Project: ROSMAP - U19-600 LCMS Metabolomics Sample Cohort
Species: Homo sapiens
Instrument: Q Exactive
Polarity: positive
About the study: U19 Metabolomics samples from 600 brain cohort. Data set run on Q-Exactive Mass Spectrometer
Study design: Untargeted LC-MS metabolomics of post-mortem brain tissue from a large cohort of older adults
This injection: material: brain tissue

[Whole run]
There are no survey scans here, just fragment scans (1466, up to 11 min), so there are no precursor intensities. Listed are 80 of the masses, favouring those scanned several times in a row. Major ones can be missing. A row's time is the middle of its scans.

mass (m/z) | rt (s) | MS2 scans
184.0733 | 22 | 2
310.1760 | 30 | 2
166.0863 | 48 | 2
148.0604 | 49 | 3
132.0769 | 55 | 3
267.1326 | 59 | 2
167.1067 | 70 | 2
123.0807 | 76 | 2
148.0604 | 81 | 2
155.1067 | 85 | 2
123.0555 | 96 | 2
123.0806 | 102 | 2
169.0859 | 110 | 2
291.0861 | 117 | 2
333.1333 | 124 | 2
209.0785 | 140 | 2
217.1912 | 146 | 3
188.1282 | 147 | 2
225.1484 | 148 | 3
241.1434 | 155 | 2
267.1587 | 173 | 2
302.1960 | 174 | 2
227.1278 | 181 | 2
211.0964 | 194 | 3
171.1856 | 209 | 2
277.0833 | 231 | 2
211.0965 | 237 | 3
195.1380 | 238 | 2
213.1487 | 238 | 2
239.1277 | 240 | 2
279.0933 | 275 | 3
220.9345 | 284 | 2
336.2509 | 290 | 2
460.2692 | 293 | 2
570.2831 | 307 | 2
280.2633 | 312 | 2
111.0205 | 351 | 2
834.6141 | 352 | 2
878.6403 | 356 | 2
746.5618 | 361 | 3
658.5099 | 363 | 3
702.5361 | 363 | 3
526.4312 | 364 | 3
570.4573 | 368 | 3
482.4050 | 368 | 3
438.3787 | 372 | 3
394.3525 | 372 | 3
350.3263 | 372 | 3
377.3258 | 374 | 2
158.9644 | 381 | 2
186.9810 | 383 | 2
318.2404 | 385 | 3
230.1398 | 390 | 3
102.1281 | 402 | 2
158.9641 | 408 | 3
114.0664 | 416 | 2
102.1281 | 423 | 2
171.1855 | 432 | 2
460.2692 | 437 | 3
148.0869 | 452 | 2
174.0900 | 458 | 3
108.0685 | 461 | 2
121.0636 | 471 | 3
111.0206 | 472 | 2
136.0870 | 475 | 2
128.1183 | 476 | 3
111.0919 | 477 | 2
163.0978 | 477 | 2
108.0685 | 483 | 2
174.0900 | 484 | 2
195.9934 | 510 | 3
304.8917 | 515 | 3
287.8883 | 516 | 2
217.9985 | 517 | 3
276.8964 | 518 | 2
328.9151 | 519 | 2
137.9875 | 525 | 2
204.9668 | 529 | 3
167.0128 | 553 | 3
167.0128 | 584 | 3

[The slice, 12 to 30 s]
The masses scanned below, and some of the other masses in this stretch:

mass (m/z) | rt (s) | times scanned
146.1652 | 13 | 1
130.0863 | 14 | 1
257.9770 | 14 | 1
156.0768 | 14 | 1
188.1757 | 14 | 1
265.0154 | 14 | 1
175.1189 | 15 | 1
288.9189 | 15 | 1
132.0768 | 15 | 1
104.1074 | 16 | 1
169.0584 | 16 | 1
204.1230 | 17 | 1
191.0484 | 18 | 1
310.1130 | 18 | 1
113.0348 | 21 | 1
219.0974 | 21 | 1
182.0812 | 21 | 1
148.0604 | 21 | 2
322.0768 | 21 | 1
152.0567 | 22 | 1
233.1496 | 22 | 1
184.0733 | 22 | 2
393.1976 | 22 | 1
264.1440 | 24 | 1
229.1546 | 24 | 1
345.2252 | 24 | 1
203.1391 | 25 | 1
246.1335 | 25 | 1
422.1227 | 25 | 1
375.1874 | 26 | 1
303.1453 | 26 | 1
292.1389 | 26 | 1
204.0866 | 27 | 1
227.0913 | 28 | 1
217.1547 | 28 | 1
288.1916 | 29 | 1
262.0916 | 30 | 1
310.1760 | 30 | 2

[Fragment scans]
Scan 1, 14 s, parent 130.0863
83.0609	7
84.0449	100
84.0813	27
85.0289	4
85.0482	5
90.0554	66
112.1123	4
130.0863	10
Ion C6H12NO2+, likely [M+H]+ of C6H11NO2; structure open. Class: Carboxylic acids and derivatives.
Ranked candidates for C6H11NO2 [M+H]+: Pipecolic acid, O=C(O)C1CCCCN1, p=0.35 | 2-(prop-1-en-2-ylamino)propanoic acid, C=C(C)NC(C)C(=O)O, p=0.07 | none of these, p=0.58
Peak formulas, by exact mass: 84.0449 C4H6NO+ (C2H6O lost) | 84.0813 C5H10N+ (CH2O2 lost) | 90.0554 C3H8NO2+ (C3H4 lost) | 130.0863 precursor

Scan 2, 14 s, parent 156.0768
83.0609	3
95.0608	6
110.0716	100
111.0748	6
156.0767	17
The ion is C6H10N3O2+. Class: Carboxylic acids and derivatives.
Peak formulas, by exact mass: 95.0608 C5H7N2+ (CH3NO2 lost) | 110.0716 C5H8N3+ (CH2O2 lost) | 156.0767 precursor

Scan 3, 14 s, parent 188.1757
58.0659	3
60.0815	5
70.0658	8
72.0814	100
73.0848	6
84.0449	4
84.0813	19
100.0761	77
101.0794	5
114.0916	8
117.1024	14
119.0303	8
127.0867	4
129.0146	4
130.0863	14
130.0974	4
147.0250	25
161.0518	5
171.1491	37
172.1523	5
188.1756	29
Putatively N1-Acetylspermidine (C9H21N3O, [M+H]+): CC(=O)NCCCNCCCCN.
Peak formulas, by exact mass: 58.0659 C3H8N+ (C6H14N2O lost) | 70.0658 C4H8N+ (C5H14N2O lost) | 72.0814 C4H10N+ (piece *CCCCN) | 84.0813 C5H10N+ (C4H12N2O lost) | 100.0761 C5H10NO+ (piece *CCCNC(C)=O) | 114.0916 C6H12NO+ (C3H10N2 lost) | 117.1024 C5H13N2O+ (piece *NCCCNC(C)=O) | 171.1491 C9H19N2O+ (NH3 lost) | 188.1756 precursor

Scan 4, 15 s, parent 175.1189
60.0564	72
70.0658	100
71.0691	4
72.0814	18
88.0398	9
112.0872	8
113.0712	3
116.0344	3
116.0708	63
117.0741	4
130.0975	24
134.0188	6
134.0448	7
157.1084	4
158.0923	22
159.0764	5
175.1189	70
The ion is C6H15N4O2+. Class: Carboxylic acids and derivatives.
Peak formulas, by exact mass: 70.0658 C4H8N+ (C2H7N3O2 lost) | 72.0814 C4H10N+ (C2H5N3O2 lost) | 88.0398 C3H6NO2+ (C3H9N3 lost) | 112.0872 C5H10N3+ (CH5NO2 lost) | 116.0708 C5H10NO2+ (CH5N3 lost) | 130.0975 C5H12N3O+ (CH3NO lost) | 157.1084 C6H13N4O+ (H2O lost) | 158.0923 C6H12N3O2+ (NH3 lost) | 175.1189 precursor

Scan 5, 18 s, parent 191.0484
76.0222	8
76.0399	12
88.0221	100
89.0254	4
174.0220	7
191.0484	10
Ion C6H11N2O3S+, likely [M+H]+ of C6H10N2O3S; structure open. Class: Carboxylic acids and derivatives.
Ranked candidates for C6H10N2O3S [M+H]+: 2-[[(4R)-1,3-thiazolidine-4-carbonyl]amino]acetic acid, O=C(O)CNC(=O)C1CSCN1 (in silico), p=0.19 | none of these, p=0.81
Peak formulas, by exact mass: 76.0222 C2H6NS+ (C4H5NO3 lost) | 76.0399 C2H6NO2+ (C4H5NOS lost) | 88.0221 C3H6NS+ (C3H5NO3 lost) | 174.0220 C6H8NO3S+ (NH3 lost) | 191.0484 precursor

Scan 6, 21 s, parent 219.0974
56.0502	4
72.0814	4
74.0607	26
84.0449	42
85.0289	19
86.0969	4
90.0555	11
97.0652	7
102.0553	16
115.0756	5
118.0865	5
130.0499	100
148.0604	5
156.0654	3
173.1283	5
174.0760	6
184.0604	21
Ion C8H15N2O5+, likely [M+H]+ of C8H14N2O5; structure open. Class: Carboxylic acids and derivatives.
Ranked candidates for C8H14N2O5 [M+H]+: N-lactoylglutamine, CC(O)C(=O)NC(CCC(N)=O)C(=O)O, p=0.16 | CC(NC(=O)CCC(N)C(=O)O)C(=O)O, p=0.07 | Alanine glutamate, CC(N)C(=O)NC(CCC(=O)O)C(=O)O, p=0.04 | none of these, p=0.73
Peak formulas, by exact mass: 72.0814 C4H10N+ (C4H5NO5 lost) | 74.0607 C3H8NO+ (C5H7NO4 lost) | 84.0449 C4H6NO+ (C4H9NO4 lost) | 85.0289 C4H5O2+ (C4H10N2O3 lost) | 90.0555 C3H8NO2+ (C5H7NO3 lost) | 97.0652 C6H9O+ (C2H6N2O4 lost) | 102.0553 C4H8NO2+ (C4H7NO3 lost) | 115.0756 C6H11O2+ (C2H4N2O3 lost) | 118.0865 C5H12NO2+ (C3H3NO3 lost) | 130.0499 C5H8NO3+ (C3H7NO2 lost) | 148.0604 C5H10NO4+ (C3H5NO lost) | 174.0760 C7H12NO4+ (CH3NO lost) | 184.0604 C8H10NO4+ (H2O + NH3 lost)

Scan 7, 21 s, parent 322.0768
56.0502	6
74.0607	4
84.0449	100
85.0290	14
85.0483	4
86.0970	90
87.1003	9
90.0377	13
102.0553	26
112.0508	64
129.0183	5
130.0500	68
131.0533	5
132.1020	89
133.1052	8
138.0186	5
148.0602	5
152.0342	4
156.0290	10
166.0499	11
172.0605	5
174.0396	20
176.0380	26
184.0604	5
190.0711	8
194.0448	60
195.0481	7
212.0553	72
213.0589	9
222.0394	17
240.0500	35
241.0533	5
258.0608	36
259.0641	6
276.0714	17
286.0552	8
Ion C11H16NO10+, likely [M+H]+ of C11H15NO10; structure open. Class: Carboxylic acids and derivatives.
Ranked candidates for C11H15NO10 [M+H]+: O=C(O)CCC(NC(=O)CC(O)(CC(=O)O)C(=O)O)C(=O)O, p=0.41 | O=C(O)CCC(NC(=O)C(O)(CC(=O)O)CC(=O)O)C(=O)O, p=0.08 | none of these, p=0.51
Peak formulas, by exact mass: 56.0502 C3H6N+ | 74.0607 C3H8NO+ | 84.0449 C4H6NO+ | 85.0290 C4H5O2+ | 86.0970 C5H12N+ | 102.0553 C4H8NO2+ | 129.0183 C5H5O4+ (C6H11NO6 lost) | 130.0500 C5H8NO3+ (C6H8O7 lost) | 138.0186 C6H4NO3+ (C5H12O7 lost) | 148.0602 C5H10NO4+ (C6H6O6 lost) | 156.0290 C6H6NO4+ (C5H10O6 lost) | 166.0499 C8H8NO3+ (C3H8O7 lost) | 172.0605 C7H10NO4+ (C4H6O6 lost) | 174.0396 C6H8NO5+ (C5H8O5 lost) | 184.0604 C8H10NO4+ (C3H6O6 lost) | 190.0711 C7H12NO5+ (C4H4O5 lost) | 194.0448 C9H8NO4+ | 212.0553 C9H10NO5+ (C2H6O5 lost) | 222.0394 C10H8NO5+ | 240.0500 C10H10NO6+ | 258.0608 C10H12NO7+ (CH2O2 + H2O lost) | 276.0714 C10H14NO8+ (CH2O2 lost)

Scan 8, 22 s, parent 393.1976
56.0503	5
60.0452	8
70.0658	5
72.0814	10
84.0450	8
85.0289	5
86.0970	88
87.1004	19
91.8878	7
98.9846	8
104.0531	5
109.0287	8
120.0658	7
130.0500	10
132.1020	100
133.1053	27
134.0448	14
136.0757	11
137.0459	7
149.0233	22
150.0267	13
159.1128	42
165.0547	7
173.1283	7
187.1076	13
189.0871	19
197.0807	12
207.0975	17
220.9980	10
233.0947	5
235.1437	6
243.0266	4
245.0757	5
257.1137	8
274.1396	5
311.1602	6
The ion is C15H29N4O8+. This ion alone may not settle the call.
Peak formulas, by exact mass: 56.0503 C3H6N+ | 60.0452 C2H6NO+ | 70.0658 C4H8N+ | 72.0814 C4H10N+ | 84.0450 C4H6NO+ | 85.0289 C4H5O2+ | 86.0970 C5H12N+ | 109.0287 C6H5O2+ | 120.0658 C4H10NO3+ | 130.0500 C5H8NO3+ | 132.1020 C6H14NO2+ | 134.0448 C4H8NO4+ | 136.0757 C8H10NO+ | 137.0459 C5H5N4O+ | 149.0233 C8H5O3+ | 159.1128 C7H15N2O2+ | 165.0547 C9H9O3+ | 173.1283 C8H17N2O2+ | 187.1076 C8H15N2O3+ | 189.0871 C7H13N2O4+ | 197.0807 C10H13O4+ (C5H16N4O4 lost) | 207.0975 C7H15N2O5+ (C8H14N2O3 lost) | 235.1437 C13H19N2O2+ | 257.1137 C11H17N2O5+ (C4H12N2O3 lost) | 274.1396 C11H20N3O5+ (C4H9NO3 lost)

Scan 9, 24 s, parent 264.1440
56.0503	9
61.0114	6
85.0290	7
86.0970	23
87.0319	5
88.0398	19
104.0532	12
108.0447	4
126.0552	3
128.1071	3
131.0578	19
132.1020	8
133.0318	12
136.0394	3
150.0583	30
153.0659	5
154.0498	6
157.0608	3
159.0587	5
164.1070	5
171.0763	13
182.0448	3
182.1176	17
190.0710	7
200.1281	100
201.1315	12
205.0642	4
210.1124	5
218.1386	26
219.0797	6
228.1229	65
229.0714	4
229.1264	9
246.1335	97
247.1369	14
Ion C11H22NO6+, likely [M+H]+ of C11H21NO6; structure open. Class: Carboxylic acids and derivatives.
Ranked candidates for C11H21NO6 [M+H]+: CC(C)CC(NCC(=O)C(O)C(O)CO)C(=O)O, p=0.14 | none of these, p=0.86
Peak formulas, by exact mass: 56.0503 C3H6N+ | 85.0290 C4H5O2+ (C7H17NO4 lost) | 86.0970 C5H12N+ (C6H10O6 lost) | 88.0398 C3H6NO2+ (C8H16O4 lost) | 108.0447 C6H6NO+ | 132.1020 C6H14NO2+ (C5H8O4 lost) | 164.1070 C10H14NO+ | 182.1176 C10H16NO2+ | 190.0710 C7H12NO5+ (C4H10O lost) | 200.1281 C10H18NO3+ (CH2O2 + H2O lost) | 210.1124 C11H16NO3+ (3 H2O lost) | 218.1386 C10H20NO4+ (CH2O2 lost) | 228.1229 C11H18NO4+ (2 H2O lost) | 246.1335 C11H20NO5+ (H2O lost)

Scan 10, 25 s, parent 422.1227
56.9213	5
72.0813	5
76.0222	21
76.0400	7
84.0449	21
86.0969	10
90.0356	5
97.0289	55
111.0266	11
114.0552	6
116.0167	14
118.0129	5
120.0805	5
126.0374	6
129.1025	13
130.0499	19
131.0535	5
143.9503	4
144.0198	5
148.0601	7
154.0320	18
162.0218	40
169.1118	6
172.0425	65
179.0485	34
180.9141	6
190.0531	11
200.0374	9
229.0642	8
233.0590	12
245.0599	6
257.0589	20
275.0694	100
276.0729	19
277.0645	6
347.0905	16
Ion C15H24N3O9S+, likely [M+H]+ of C15H23N3O9S; structure open. Class: Carboxylic acids and derivatives.
Peak formulas, by exact mass: 72.0813 C4H10N+ | 76.0222 C2H6NS+ | 76.0400 C2H6NO2+ | 84.0449 C4H6NO+ | 86.0969 C5H12N+ | 97.0289 C5H5O2+ | 111.0266 C6H7S+ | 114.0552 C5H8NO2+ | 116.0167 C4H6NOS+ | 118.0129 C3H4NO4+ | 120.0805 C8H10N+ | 126.0374 C6H8NS+ | 129.1025 C6H13N2O+ | 130.0499 C5H8NO3+ | 148.0601 C5H10NO4+ | 154.0320 C7H8NOS+ | 162.0218 C5H8NO3S+ | 172.0425 C7H10NO2S+ | 190.0531 C7H12NO3S+ | 229.0642 C9H13N2O3S+ (C6H11NO6 lost) | 233.0590 C8H13N2O4S+ (C7H11NO5 lost) | 245.0599 C9H13N2O4S+ (C6H11NO5 lost) | 257.0589 C10H13N2O4S+ (C5H11NO5 lost) | 275.0694 C10H15N2O5S+ (C5H9NO4 lost) | 277.0645 C13H13N2O3S+ | 347.0905 C13H19N2O7S+ (C2H5NO2 lost)

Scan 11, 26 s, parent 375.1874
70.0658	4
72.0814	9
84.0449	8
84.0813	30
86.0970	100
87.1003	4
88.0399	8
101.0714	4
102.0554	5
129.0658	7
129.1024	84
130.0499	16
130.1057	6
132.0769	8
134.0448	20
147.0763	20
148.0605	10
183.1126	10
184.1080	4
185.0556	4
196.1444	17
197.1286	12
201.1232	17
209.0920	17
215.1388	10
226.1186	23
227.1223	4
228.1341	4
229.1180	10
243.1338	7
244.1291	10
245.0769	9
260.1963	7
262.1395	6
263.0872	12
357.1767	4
[M+H]+ of C15H26N4O7; a weak lead is Ile-Glu-Asn, CCC(C)C(N)C(=O)NC(CCC(=O)O)C(=O)NC(CC(N)=O)C(=O)O or something close to it.
Peak formulas, by exact mass: 70.0658 C4H8N+ | 72.0814 C4H10N+ | 84.0449 C4H6NO+ | 84.0813 C5H10N+ | 86.0970 C5H12N+ | 88.0399 C3H6NO2+ | 101.0714 C4H9N2O+ | 102.0554 C4H8NO2+ | 129.0658 C5H9N2O2+ | 129.1024 C6H13N2O+ | 130.0499 C5H8NO3+ | 132.0769 C4H10N3O2+ | 134.0448 C4H8NO4+ | 147.0763 C5H11N2O3+ | 148.0605 C5H10NO4+ | 183.1126 C9H15N2O2+ (C6H12N2O5 lost) | 184.1080 C8H14N3O2+ (C7H13NO5 lost) | 196.1444 C10H18N3O+ (C5H9NO6 lost) | 197.1286 C10H17N2O2+ (C5H10N2O5 lost) | 201.1232 C9H17N2O3+ (C6H10N2O4 lost) | 209.0920 C10H13N2O3+ (C5H14N2O4 lost) | 215.1388 C10H19N2O3+ (C5H8N2O4 lost) | 226.1186 C10H16N3O3+ (C5H11NO4 lost) | 229.1180 C10H17N2O4+ (C5H10N2O3 lost) | 243.1338 C11H19N2O4+ (C4H8N2O3 lost) | 244.1291 C10H18N3O4+ (C5H9NO3 lost) | 245.0769 C9H13N2O6+ (C6H14N2O lost) | 262.1395 C10H20N3O5+ (C5H7NO2 lost) | 263.0872 C9H15N2O7+ (C6H12N2 lost) | 357.1767 C15H25N4O6+ (H2O lost)

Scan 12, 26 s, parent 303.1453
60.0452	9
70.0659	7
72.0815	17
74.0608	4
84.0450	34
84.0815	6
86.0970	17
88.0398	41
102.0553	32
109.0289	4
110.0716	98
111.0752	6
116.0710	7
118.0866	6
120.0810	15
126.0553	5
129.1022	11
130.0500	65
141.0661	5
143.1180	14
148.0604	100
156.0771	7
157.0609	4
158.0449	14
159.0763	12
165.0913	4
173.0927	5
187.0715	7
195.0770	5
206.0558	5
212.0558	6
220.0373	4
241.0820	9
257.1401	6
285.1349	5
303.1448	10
Ion C15H19N4O3+, likely [M+H]+ of C15H18N4O3; structure open. Class: Carboxylic acids and derivatives.
Ranked candidates for C15H18N4O3 [M+H]+: Histidinyl-Phenylalanine, NC(Cc1cnc[nH]1)C(=O)NC(Cc1ccccc1)C(=O)O, p=0.32 | Phe-his, NC(Cc1ccccc1)C(=O)NC(Cc1cnc[nH]1)C(=O)O, p=0.04 | none of these, p=0.64
Peak formulas, by exact mass: 60.0452 C2H6NO+ | 70.0659 C4H8N+ | 72.0815 C4H10N+ | 74.0608 C3H8NO+ | 84.0450 C4H6NO+ | 84.0815 C5H10N+ | 86.0970 C5H12N+ | 88.0398 C3H6NO2+ | 102.0553 C4H8NO2+ | 110.0716 C5H8N3+ (C10H11NO3 lost) | 116.0710 C5H10NO2+ (C10H9N3O lost) | 118.0866 C5H12NO2+ (C10H7N3O lost) | 120.0810 C8H10N+ (C7H9N3O3 lost) | 126.0553 C6H8NO2+ (C9H11N3O lost) | 129.1022 C6H13N2O+ (C9H6N2O2 lost) | 130.0500 C5H8NO3+ (C10H11N3 lost) | 141.0661 C6H9N2O2+ (C9H10N2O lost) | 143.1180 C7H15N2O+ (C8H4N2O2 lost) | 156.0771 C6H10N3O2+ (C9H9NO lost) | 159.0763 C6H11N2O3+ (C9H8N2 lost) | 165.0913 C10H13O2+ (C5H6N4O lost) | 173.0927 C7H13N2O3+ (C8H6N2 lost) | 195.0770 C9H11N2O3+ (C6H8N2 lost) | 206.0558 C9H8N3O3+ (C6H11N lost) | 257.1401 C14H17N4O+ (CH2O2 lost) | 285.1349 C15H17N4O2+ (H2O lost) | 303.1448 precursor

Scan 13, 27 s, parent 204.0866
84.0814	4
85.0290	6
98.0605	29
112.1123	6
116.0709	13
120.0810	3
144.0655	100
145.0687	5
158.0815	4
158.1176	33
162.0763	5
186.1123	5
Ion C8H14NO5+, likely [M+H]+ of C8H13NO5; structure open.
Peak formulas, by exact mass: 84.0814 C5H10N+ (C3H4O5 lost) | 85.0290 C4H5O2+ (C4H9NO3 lost) | 98.0605 C5H8NO+ (C3H6O4 lost) | 116.0709 C5H10NO2+ (C3H4O3 lost) | 144.0655 C6H10NO3+ (C2H4O2 lost) | 162.0763 C6H12NO4+ (C2H2O lost)

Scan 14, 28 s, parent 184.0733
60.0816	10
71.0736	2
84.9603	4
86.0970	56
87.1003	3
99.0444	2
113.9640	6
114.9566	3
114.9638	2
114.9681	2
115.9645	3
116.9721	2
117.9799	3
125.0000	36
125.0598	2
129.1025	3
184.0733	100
The ion is C5H15NO4P+. Class: Organonitrogen compounds.
Peak formulas, by exact mass: 60.0816 C3H10N+ (C2H5O4P lost) | 86.0970 C5H12N+ (H3PO4 lost) | 125.0000 C2H6O4P+ (C3H9N lost) | 184.0733 precursor

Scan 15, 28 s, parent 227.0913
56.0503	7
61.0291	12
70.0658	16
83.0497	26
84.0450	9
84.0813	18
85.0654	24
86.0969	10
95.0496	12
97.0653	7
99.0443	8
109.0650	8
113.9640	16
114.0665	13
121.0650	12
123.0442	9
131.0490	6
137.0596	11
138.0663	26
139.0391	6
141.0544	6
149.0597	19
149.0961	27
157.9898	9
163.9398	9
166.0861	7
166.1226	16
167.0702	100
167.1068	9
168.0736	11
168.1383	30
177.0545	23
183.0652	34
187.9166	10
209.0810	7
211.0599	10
Losses from the precursor: C2H4O2 to 167.0702, C5H8O4 to 95.0496. Low-mass fragments fit 149.0961 C10H13O+, 139.0391 C7H7O3+, 138.0663 C6H8N3O+, 123.0442 C7H7O2+, 121.0650 C8H9O+, 109.0650 C7H9O+, 99.0443 C5H7O2+, 97.0653 C6H9O+, 95.0496 C6H7O+, 85.0654 C5H9O+, 84.0813 C5H10N+, 84.0450 C4H6NO+, 83.0497 C5H7O+. No formula scored well. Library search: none.

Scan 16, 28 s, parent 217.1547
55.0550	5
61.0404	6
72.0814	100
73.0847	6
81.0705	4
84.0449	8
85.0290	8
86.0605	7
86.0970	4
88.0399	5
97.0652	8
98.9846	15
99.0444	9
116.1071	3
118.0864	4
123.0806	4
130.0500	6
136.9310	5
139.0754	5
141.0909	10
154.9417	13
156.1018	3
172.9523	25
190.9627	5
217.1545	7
Ion C10H21N2O3+, likely [M+H]+ of C10H20N2O3; structure open. Class: Carboxylic acids and derivatives.
Ranked candidates for C10H20N2O3 [M+H]+: Valylvaline, CC(C)C(N)C(=O)NC(C(=O)O)C(C)C, p=0.19 | none of these, p=0.81
Peak formulas, by exact mass: 55.0550 C4H7+ (C6H14N2O3 lost) | 72.0814 C4H10N+ (C6H11NO3 lost) | 84.0449 C4H6NO+ (C6H15NO2 lost) | 85.0290 C4H5O2+ (C6H16N2O lost) | 86.0605 C4H8NO+ (C6H13NO2 lost) | 88.0399 C3H6NO2+ (C7H15NO lost) | 97.0652 C6H9O+ (C4H12N2O2 lost) | 99.0444 C5H7O2+ (C5H14N2O lost) | 130.0500 C5H8NO3+ (C5H13N lost) | 139.0754 C8H11O2+ | 141.0909 C8H13O2+ (C2H8N2O lost) | 217.1545 precursor

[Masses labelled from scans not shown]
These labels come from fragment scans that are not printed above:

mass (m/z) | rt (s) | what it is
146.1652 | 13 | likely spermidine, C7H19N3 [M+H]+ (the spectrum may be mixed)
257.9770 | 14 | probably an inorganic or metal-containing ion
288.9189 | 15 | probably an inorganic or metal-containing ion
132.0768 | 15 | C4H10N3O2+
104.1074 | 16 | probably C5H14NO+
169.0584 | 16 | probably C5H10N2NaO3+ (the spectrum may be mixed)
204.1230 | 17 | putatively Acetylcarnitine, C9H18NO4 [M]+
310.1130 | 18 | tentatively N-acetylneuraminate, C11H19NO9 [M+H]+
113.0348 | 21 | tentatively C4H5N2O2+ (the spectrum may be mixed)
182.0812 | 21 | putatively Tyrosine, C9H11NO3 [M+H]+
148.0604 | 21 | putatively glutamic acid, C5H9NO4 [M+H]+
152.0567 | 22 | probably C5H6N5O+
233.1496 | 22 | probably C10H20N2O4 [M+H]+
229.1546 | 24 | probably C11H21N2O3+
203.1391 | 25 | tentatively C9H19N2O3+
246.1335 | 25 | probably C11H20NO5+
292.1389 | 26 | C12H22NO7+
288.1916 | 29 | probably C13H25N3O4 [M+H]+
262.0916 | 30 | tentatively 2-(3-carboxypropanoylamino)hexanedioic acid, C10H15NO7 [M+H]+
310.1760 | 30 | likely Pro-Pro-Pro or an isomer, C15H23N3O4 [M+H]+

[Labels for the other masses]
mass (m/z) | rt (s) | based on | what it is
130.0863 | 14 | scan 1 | probably C6H11NO2 [M+H]+
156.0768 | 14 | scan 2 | C6H10N3O2+
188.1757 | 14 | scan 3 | putatively N1-Acetylspermidine, C9H21N3O [M+H]+
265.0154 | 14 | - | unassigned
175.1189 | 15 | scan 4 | C6H15N4O2+
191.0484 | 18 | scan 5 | probably C6H10N2O3S [M+H]+
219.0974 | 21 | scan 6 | probably C8H14N2O5 [M+H]+
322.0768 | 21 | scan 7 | probably C11H15NO10 [M+H]+
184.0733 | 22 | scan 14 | C5H15NO4P+
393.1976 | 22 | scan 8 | probably C15H29N4O8+
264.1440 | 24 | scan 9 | probably C11H21NO6 [M+H]+
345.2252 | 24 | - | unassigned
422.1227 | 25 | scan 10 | probably C15H23N3O9S [M+H]+
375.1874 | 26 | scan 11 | tentatively Ile-Glu-Asn or an isomer, C15H26N4O7 [M+H]+
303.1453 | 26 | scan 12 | probably C15H18N4O3 [M+H]+
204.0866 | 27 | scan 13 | probably C8H13NO5 [M+H]+
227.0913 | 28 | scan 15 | unassigned
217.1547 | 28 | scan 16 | probably C10H20N2O3 [M+H]+